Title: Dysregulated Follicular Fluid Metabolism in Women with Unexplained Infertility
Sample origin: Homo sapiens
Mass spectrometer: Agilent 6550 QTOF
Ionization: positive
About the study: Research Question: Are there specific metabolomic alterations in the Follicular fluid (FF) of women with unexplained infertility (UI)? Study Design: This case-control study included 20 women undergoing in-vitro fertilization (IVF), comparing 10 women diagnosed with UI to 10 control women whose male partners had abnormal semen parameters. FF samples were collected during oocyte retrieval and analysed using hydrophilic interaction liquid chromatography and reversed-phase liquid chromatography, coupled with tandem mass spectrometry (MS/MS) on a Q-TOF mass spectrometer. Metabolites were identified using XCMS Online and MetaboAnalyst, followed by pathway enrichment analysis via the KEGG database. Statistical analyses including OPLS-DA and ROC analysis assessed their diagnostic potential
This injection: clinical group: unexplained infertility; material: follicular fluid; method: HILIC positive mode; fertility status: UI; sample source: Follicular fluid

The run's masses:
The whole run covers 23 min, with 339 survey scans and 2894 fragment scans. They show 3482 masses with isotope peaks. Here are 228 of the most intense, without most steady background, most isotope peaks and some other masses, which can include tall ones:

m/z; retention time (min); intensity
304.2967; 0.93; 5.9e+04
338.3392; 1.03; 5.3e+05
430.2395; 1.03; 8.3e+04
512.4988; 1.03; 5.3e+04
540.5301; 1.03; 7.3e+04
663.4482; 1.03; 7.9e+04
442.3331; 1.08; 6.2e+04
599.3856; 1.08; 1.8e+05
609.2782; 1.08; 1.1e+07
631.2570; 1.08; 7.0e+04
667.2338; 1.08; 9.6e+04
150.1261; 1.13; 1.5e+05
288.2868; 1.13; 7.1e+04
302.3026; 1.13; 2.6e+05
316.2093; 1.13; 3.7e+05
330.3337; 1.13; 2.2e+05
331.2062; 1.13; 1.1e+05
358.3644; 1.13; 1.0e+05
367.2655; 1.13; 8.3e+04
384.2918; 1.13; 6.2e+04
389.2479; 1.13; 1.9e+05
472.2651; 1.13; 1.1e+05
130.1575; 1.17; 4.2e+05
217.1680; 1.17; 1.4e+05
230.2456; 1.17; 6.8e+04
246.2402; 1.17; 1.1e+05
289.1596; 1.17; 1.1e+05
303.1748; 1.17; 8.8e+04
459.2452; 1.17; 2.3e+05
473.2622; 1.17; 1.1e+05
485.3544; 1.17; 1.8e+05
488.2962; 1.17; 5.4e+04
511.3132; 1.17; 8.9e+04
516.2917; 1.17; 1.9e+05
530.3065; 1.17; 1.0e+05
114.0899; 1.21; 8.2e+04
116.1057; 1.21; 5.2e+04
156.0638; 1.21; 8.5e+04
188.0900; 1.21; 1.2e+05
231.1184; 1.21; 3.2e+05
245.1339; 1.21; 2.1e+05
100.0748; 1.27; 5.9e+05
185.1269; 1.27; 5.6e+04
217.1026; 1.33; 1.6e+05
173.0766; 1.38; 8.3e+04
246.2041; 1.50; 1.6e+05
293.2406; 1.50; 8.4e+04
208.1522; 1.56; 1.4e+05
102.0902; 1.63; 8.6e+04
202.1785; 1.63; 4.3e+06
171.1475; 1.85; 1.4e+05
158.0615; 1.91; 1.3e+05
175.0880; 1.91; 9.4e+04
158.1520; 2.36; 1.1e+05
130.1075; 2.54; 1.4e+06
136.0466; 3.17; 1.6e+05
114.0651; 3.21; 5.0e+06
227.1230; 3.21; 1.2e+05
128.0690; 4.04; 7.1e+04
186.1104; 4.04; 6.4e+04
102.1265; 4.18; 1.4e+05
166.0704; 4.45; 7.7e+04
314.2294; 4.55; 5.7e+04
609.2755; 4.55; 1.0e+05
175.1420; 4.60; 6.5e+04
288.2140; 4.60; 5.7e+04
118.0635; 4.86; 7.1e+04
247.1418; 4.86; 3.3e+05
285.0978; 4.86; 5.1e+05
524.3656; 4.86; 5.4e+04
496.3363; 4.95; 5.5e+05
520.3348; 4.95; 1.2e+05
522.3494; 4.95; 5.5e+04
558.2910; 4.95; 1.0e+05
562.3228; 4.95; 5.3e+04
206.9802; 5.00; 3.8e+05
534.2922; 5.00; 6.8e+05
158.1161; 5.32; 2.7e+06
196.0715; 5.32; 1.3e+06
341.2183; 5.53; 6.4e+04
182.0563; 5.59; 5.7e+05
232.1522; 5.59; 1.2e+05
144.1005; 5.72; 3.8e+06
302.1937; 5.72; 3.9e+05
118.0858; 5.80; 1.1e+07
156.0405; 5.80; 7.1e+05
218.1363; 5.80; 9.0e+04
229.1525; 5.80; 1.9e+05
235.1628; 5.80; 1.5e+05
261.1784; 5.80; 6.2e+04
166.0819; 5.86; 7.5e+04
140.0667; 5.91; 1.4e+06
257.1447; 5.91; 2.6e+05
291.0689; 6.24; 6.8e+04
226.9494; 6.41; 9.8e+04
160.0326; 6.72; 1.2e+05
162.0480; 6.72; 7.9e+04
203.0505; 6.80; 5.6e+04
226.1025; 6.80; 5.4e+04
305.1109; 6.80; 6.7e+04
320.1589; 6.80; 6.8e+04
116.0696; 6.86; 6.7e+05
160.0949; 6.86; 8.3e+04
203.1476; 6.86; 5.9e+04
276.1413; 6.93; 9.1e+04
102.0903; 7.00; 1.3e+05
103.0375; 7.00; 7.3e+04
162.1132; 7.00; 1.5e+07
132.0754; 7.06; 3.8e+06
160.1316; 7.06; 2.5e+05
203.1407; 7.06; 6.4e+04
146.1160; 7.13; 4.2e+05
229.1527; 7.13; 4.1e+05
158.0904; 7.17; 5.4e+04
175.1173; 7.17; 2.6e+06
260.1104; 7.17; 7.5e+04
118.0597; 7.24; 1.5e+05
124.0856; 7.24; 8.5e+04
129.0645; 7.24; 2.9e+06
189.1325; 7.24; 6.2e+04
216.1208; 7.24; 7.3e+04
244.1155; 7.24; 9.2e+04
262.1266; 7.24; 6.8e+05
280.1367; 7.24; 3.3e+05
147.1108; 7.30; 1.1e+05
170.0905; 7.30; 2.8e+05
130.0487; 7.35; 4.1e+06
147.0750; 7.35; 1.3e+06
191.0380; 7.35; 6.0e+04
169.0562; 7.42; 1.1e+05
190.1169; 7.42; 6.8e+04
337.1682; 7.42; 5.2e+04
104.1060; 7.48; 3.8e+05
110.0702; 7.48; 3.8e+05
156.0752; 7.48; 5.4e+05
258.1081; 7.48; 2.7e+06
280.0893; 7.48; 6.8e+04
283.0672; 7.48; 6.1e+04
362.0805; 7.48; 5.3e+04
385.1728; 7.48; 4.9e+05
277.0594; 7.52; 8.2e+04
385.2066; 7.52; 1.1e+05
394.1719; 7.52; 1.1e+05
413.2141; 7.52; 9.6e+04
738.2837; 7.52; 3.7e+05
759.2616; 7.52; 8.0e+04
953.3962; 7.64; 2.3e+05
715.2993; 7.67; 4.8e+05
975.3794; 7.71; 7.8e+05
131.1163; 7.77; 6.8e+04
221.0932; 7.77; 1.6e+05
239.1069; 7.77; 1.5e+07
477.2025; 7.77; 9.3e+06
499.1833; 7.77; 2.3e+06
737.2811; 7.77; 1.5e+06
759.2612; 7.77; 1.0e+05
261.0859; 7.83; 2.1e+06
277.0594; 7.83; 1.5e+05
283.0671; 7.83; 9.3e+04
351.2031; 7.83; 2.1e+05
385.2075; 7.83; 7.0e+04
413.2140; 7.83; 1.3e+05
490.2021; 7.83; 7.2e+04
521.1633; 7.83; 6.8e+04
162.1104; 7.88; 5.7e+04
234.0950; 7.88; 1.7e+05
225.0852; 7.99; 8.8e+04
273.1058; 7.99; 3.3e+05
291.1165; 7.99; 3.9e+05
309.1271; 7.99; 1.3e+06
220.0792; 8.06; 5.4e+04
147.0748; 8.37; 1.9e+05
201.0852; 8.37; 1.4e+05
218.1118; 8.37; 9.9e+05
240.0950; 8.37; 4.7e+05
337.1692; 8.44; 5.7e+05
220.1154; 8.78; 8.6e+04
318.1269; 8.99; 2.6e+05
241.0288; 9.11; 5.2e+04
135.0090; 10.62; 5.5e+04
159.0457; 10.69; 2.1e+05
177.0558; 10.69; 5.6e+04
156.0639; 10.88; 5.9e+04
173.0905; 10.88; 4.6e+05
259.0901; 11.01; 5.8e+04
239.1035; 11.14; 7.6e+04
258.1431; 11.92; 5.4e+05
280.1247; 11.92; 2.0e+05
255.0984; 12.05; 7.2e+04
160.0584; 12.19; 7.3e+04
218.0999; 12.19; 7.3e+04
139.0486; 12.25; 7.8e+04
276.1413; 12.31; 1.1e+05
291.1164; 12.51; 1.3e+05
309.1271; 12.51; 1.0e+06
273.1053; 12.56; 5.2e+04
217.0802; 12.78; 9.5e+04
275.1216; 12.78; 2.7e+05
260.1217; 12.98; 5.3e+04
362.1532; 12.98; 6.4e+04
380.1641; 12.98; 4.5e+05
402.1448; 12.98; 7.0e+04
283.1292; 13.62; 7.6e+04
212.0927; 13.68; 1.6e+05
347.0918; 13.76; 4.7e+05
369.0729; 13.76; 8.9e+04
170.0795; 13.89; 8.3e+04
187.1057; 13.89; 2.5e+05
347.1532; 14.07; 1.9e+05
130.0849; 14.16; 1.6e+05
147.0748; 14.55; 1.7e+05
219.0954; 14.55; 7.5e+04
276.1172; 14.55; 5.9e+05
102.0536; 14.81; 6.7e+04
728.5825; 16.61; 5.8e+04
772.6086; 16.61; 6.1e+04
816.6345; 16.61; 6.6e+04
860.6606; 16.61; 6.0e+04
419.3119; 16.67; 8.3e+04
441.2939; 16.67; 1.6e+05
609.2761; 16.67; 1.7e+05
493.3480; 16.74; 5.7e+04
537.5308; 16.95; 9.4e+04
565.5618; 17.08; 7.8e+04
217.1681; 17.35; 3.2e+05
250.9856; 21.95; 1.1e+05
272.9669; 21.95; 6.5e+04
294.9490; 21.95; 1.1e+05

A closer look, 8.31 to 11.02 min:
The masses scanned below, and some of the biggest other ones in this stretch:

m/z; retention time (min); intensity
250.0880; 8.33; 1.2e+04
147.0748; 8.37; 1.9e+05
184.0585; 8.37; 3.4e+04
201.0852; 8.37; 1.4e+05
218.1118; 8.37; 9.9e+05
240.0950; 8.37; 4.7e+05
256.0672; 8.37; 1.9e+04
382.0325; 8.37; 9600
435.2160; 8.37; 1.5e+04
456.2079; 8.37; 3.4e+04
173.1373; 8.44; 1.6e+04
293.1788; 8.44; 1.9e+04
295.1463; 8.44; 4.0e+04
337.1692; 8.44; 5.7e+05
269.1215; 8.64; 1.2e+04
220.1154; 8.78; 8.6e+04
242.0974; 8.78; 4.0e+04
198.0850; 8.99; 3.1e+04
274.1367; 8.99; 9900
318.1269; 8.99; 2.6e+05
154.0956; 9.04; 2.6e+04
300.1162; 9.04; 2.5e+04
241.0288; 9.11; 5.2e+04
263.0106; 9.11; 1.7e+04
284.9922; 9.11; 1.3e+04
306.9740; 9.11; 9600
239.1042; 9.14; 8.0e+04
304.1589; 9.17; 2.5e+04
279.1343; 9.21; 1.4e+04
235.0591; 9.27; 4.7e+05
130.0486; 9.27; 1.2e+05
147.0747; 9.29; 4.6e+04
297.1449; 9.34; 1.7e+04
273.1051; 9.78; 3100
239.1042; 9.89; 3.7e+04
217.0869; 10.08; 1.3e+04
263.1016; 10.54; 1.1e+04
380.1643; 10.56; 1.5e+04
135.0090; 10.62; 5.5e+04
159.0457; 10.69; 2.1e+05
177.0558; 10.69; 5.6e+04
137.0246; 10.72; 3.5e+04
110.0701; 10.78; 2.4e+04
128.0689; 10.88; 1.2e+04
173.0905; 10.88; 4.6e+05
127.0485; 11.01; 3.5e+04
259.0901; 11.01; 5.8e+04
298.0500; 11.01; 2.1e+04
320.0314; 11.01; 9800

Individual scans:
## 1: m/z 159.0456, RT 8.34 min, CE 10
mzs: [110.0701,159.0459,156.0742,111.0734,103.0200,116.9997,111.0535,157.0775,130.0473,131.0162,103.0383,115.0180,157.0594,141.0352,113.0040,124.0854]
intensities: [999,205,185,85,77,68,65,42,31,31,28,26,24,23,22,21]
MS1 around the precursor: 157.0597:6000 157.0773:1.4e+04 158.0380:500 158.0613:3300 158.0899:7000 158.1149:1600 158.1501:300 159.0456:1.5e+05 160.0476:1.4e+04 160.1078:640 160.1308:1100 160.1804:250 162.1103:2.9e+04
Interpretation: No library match. No confident formula. Low-mass fragments fit 111.0535 C5H7N2O+, 110.0701 C5H8N3+. Commonly read as 110.0701 (histidine immonium), though other structures fit.

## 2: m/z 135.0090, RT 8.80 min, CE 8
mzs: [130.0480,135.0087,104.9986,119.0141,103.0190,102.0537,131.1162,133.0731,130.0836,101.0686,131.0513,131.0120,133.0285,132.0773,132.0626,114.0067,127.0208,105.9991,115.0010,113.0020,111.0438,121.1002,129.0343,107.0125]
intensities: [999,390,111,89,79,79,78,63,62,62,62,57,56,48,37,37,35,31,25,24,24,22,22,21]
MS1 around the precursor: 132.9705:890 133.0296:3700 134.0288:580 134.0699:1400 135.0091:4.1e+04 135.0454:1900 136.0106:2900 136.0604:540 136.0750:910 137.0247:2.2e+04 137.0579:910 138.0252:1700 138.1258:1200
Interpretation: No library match. No confident formula. Neutral losses: CH2O to 104.9986.

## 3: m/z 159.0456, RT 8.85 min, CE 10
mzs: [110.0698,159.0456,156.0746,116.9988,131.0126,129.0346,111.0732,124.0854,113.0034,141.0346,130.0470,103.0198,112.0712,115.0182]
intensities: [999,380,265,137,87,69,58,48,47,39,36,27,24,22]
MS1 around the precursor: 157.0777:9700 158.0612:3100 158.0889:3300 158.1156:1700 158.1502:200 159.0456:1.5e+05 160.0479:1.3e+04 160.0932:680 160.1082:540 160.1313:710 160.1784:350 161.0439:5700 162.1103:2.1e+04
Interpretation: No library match. No confident formula. Neutral losses: C3H6 to 116.9988. Low-mass fragments fit 110.0698 C5H8N3+. Commonly read as 110.0698 (histidine immonium), though other structures fit.

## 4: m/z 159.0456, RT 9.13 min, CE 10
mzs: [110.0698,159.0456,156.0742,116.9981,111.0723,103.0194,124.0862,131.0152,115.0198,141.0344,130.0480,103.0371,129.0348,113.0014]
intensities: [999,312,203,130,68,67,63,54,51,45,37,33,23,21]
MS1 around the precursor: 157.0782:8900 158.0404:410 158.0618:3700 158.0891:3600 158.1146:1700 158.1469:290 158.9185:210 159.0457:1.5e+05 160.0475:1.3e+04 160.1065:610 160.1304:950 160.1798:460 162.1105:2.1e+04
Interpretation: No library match. No confident formula. Neutral losses: C3H6 to 116.9981. Low-mass fragments fit 110.0698 C5H8N3+. Commonly read as 110.0698 (histidine immonium), though other structures fit.

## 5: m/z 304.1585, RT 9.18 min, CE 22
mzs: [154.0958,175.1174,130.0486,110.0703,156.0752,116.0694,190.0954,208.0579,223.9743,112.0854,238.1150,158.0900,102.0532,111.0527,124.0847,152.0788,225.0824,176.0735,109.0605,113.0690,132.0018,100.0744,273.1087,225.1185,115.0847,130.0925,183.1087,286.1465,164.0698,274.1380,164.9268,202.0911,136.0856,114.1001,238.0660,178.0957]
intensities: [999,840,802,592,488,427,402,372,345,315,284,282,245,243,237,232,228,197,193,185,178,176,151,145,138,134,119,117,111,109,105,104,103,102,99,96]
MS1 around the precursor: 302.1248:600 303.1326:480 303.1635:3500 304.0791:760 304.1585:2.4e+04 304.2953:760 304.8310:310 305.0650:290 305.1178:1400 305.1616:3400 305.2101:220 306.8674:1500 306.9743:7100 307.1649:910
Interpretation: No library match. No confident formula. Neutral losses: H2O to 286.1465, C5H7NO3 to 175.1174. Low-mass fragments fit 156.0752 C6H10N3O2+, 154.0958 C7H12N3O+, 136.0856 C7H10N3+, 112.0854 C5H10N3+, 102.0532 C4H8NO2+.

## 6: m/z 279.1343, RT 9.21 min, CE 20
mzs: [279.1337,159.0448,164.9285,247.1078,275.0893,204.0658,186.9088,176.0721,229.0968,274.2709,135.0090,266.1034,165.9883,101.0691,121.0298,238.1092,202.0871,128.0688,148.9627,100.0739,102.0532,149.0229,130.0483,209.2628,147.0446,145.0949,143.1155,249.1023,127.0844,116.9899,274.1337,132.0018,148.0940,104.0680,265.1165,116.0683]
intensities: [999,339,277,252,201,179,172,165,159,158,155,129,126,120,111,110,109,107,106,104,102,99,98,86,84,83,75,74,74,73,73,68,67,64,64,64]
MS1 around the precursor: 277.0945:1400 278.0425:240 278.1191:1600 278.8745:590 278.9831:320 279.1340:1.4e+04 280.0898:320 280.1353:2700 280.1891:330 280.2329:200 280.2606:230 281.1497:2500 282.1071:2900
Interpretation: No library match. No confident formula. Neutral losses: CH4O to 247.1078. Low-mass fragments fit 130.0483 C5H8NO3+, 102.0532 C4H8NO2+.

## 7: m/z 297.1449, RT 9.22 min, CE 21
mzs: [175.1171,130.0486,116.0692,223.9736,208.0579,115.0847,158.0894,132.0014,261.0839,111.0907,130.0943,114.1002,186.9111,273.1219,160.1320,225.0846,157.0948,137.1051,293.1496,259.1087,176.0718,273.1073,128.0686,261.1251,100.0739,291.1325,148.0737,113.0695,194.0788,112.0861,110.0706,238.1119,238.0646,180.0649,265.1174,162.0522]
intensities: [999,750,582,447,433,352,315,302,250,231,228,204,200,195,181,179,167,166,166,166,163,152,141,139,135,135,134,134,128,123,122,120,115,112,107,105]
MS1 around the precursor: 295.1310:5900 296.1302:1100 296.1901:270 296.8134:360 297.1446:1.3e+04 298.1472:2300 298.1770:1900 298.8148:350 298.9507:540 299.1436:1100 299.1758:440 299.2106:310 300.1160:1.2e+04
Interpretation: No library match. No confident formula. Neutral losses: CH4O to 265.1174. Low-mass fragments fit 130.0486 C5H8NO3+, 116.0692 C5H10NO2+, 115.0847 C5H11N2O+, 113.0695 C5H9N2O+, 111.0907 C6H11N2+.

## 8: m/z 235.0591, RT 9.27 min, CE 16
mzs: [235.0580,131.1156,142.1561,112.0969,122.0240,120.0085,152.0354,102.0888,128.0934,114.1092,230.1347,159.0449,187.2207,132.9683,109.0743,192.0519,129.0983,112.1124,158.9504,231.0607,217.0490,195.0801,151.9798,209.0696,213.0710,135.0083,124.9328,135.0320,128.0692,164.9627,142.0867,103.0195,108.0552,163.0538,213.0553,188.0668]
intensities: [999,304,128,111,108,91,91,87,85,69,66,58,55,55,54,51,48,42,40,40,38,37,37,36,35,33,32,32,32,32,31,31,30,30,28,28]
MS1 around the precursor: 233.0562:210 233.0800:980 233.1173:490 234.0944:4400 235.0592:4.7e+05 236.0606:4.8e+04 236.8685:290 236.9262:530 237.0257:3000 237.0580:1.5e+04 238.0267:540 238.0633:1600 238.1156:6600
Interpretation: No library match. No confident formula. Neutral losses: H2O to 217.0490. Low-mass fragments fit 163.0538 C13H7+.

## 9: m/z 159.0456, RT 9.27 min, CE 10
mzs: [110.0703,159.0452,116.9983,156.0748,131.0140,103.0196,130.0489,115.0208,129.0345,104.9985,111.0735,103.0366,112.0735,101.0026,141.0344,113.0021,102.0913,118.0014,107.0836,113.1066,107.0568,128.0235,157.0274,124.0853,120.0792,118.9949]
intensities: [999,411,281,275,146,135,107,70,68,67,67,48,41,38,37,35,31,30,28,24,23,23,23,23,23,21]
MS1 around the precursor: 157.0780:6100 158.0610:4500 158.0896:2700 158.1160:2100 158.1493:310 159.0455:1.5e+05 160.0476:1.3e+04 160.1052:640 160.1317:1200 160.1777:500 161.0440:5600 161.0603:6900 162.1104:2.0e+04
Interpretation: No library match. No confident formula. Neutral losses: C2H4 to 131.0140, C3H6 to 116.9983.

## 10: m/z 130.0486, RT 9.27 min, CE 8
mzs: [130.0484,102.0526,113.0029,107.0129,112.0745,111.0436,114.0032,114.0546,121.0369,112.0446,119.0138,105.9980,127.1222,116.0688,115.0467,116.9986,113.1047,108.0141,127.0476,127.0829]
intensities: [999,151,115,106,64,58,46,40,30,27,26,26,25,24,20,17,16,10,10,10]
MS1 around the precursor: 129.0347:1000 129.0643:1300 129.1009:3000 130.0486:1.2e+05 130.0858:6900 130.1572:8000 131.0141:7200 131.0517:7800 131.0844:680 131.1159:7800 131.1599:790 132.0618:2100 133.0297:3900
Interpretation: Ion formula probably C5H8NO3+.

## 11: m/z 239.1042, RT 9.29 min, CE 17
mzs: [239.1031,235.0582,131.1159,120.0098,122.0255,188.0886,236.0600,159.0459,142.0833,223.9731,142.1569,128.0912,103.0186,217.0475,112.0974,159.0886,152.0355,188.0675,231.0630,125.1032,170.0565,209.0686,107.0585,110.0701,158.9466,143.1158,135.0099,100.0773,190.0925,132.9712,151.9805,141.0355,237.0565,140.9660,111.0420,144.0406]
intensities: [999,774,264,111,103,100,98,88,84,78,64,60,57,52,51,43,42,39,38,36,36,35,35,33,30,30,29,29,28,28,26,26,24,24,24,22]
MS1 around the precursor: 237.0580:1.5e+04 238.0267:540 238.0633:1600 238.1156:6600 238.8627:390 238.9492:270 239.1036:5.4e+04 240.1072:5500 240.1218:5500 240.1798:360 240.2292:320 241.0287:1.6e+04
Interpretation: Ion formula C8H19N2O4S+; adduct and structure open. A better scan would help confirm this.

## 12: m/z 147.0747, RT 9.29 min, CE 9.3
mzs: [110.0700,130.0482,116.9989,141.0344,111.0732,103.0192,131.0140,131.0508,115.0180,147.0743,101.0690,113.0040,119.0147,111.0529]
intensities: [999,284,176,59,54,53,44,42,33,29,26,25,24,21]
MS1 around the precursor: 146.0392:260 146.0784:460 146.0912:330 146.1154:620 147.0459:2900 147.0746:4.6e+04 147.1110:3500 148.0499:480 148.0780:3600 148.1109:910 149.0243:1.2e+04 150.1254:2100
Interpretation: Ion formula probably C5H11N2O3+. Another ion of the same compound would help confirm this.

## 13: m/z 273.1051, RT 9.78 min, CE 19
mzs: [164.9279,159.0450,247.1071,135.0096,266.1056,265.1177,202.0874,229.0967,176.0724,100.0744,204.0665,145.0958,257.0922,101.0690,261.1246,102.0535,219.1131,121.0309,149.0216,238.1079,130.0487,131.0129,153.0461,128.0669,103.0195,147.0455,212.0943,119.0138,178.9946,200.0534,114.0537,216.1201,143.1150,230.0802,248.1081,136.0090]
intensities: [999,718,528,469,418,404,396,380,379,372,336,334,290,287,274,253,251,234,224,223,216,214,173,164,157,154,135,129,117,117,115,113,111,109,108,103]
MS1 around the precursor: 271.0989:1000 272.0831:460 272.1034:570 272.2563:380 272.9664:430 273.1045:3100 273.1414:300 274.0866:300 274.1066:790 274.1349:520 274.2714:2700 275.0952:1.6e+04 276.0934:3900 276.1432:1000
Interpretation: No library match. No confident formula. Low-mass fragments fit 145.0958 C6H13N2O2+, 130.0487 C5H8NO3+, 114.0537 C5H8NO2+, 102.0535 C4H8NO2+.

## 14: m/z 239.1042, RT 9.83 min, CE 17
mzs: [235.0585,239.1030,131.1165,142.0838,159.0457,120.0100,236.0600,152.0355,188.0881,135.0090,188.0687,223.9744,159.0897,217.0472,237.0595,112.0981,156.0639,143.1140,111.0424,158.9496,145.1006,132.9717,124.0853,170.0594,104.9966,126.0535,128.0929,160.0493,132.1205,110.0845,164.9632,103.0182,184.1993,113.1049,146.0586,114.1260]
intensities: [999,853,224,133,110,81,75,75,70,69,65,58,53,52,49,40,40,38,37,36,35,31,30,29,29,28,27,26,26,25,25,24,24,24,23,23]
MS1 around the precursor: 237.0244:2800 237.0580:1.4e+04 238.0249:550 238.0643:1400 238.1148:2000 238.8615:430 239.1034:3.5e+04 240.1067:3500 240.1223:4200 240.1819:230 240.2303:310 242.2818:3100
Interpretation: Ion formula C8H19N2O4S+; adduct and structure open.

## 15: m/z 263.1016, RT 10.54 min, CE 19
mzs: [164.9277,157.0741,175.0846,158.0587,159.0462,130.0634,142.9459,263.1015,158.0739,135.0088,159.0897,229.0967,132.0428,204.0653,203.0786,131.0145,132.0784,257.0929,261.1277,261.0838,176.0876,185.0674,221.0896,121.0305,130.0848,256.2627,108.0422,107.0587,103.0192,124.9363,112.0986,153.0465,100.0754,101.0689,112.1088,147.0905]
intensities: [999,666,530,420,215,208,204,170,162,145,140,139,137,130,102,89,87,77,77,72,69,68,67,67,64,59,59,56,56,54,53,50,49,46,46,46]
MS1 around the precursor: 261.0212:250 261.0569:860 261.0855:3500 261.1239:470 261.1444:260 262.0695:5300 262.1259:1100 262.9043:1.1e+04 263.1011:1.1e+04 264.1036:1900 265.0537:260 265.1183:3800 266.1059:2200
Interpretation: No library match. No confident formula. Low-mass fragments fit 159.0897 C10H11N2+, 157.0741 C10H9N2+, 130.0634 C9H8N+, 107.0587 C6H7N2+. Commonly read as 130.0634 (indole methylene), though other structures fit. The spectrum may be mixed.

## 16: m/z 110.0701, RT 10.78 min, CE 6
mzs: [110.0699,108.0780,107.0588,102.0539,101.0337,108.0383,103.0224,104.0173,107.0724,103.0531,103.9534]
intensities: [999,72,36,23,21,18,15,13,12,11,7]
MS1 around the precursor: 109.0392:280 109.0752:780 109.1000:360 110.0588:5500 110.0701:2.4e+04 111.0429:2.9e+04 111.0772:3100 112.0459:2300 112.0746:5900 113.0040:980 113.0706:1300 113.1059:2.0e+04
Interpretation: Ion formula probably C5H8N3+. A better scan would help confirm this.

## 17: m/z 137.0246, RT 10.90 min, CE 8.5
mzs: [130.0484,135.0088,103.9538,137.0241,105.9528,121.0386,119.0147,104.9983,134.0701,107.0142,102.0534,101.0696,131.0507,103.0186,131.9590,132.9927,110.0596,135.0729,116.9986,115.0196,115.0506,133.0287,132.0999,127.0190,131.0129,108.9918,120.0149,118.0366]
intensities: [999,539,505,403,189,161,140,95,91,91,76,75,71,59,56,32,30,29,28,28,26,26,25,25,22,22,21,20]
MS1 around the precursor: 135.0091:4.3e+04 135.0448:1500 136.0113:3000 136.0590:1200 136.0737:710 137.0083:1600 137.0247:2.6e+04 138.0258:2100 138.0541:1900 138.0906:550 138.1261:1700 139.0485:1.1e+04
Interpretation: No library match. No confident formula. Neutral losses: H2O to 119.0147.

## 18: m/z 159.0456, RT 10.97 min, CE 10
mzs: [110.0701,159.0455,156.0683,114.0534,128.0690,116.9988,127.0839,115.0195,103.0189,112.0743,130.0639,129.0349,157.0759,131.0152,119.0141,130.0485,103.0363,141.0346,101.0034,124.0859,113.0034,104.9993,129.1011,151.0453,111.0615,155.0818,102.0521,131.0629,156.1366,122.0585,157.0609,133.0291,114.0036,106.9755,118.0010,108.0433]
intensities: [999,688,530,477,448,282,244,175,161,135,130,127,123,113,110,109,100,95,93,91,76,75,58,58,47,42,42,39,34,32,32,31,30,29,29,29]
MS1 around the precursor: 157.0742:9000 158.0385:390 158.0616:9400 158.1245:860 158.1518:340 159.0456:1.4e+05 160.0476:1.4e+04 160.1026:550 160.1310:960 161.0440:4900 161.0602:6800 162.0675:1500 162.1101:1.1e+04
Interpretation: Ion formula probably C7H11O2S+. Possibly formed in the source. Much of the strong signal is not assigned to this ion.

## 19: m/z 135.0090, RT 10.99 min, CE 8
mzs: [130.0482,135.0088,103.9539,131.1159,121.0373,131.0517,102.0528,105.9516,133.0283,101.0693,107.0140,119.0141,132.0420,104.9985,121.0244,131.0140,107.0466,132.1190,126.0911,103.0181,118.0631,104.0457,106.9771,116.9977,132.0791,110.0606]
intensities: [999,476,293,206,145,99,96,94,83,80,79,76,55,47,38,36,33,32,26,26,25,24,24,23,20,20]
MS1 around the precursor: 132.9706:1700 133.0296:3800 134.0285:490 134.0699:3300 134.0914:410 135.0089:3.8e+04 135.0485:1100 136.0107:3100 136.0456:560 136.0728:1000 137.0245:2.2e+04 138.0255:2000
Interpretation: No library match. No confident formula.

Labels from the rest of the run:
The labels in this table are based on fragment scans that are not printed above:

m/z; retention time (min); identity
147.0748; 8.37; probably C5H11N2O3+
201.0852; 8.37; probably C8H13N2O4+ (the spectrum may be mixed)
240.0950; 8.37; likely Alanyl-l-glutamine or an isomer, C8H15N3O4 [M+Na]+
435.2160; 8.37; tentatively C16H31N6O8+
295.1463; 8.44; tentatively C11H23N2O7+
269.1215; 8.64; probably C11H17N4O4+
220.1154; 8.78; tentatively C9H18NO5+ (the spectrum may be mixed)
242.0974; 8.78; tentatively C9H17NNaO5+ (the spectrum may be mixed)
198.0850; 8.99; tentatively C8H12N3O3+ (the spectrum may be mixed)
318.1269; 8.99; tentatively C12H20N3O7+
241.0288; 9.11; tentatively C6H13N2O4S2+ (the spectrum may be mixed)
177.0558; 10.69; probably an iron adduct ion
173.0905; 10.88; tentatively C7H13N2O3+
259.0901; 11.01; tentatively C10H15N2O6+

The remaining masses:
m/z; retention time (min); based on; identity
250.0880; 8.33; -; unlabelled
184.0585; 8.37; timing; probably [M+H-NH3]+ of the molecule that gives 201.0852 (C8H12N2O4)
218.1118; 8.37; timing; probably [M+H]+ of the molecule that gives 240.0950 (likely Alanyl-l-glutamine or an isomer)
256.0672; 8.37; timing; probably [M+K]+ of the molecule that gives 240.0950 (likely Alanyl-l-glutamine or an isomer)
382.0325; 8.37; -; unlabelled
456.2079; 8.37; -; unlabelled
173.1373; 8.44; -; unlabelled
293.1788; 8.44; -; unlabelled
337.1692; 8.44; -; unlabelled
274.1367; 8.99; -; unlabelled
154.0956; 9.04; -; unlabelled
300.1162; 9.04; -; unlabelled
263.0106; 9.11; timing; probably [M+Na]+ of the molecule that gives 241.0288 (tentatively C6H12N2O4S2)
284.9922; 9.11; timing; probably [M+2Na-H]+ of the molecule that gives 241.0288 (tentatively C6H12N2O4S2)
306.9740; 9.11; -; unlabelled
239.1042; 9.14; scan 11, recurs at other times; probably C8H19N2O4S+ (perhaps background, or a peak's tail)
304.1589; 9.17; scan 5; unlabelled
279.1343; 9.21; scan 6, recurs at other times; unlabelled (perhaps background, or a peak's tail)
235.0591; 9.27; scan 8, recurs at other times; unlabelled (perhaps background, or a peak's tail)
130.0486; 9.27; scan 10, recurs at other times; tentatively C5H8NO3+ (perhaps background, or a peak's tail)
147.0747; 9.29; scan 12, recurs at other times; tentatively C5H11N2O3+ (perhaps background, or a peak's tail)
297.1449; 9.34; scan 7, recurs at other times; unlabelled (perhaps background, or a peak's tail)
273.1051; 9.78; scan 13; unlabelled
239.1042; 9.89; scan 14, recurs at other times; probably C8H19N2O4S+ (perhaps background, or a peak's tail)
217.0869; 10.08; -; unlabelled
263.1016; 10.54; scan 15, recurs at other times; unlabelled (perhaps background, or a peak's tail)
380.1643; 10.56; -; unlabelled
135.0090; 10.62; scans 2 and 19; unlabelled
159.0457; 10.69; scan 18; tentatively C7H11O2S+ (the spectrum may be mixed)
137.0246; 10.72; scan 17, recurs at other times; unlabelled (perhaps background, or a peak's tail)
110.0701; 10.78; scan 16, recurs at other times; tentatively C5H8N3+ (perhaps background, or a peak's tail)
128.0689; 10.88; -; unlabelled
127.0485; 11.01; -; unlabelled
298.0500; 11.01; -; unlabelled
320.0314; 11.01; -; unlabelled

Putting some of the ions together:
- At 8.37 min, 3 masses probably come from one molecule, likely Alanyl-l-glutamine or an isomer (C8H15N3O4): 240.0950 [M+Na]+, 218.1118 [M+H]+ and 256.0672 [M+K]+.
- At 8.37 min, 2 masses probably come from one molecule, C8H12N2O4: 201.0852 [M+H]+ and 184.0585 [M+H-NH3]+.
- At 9.11 min, 3 masses probably come from one molecule, C6H12N2O4S2: 241.0288 [M+H]+, 263.0106 [M+Na]+ and 284.9922 [M+2Na-H]+.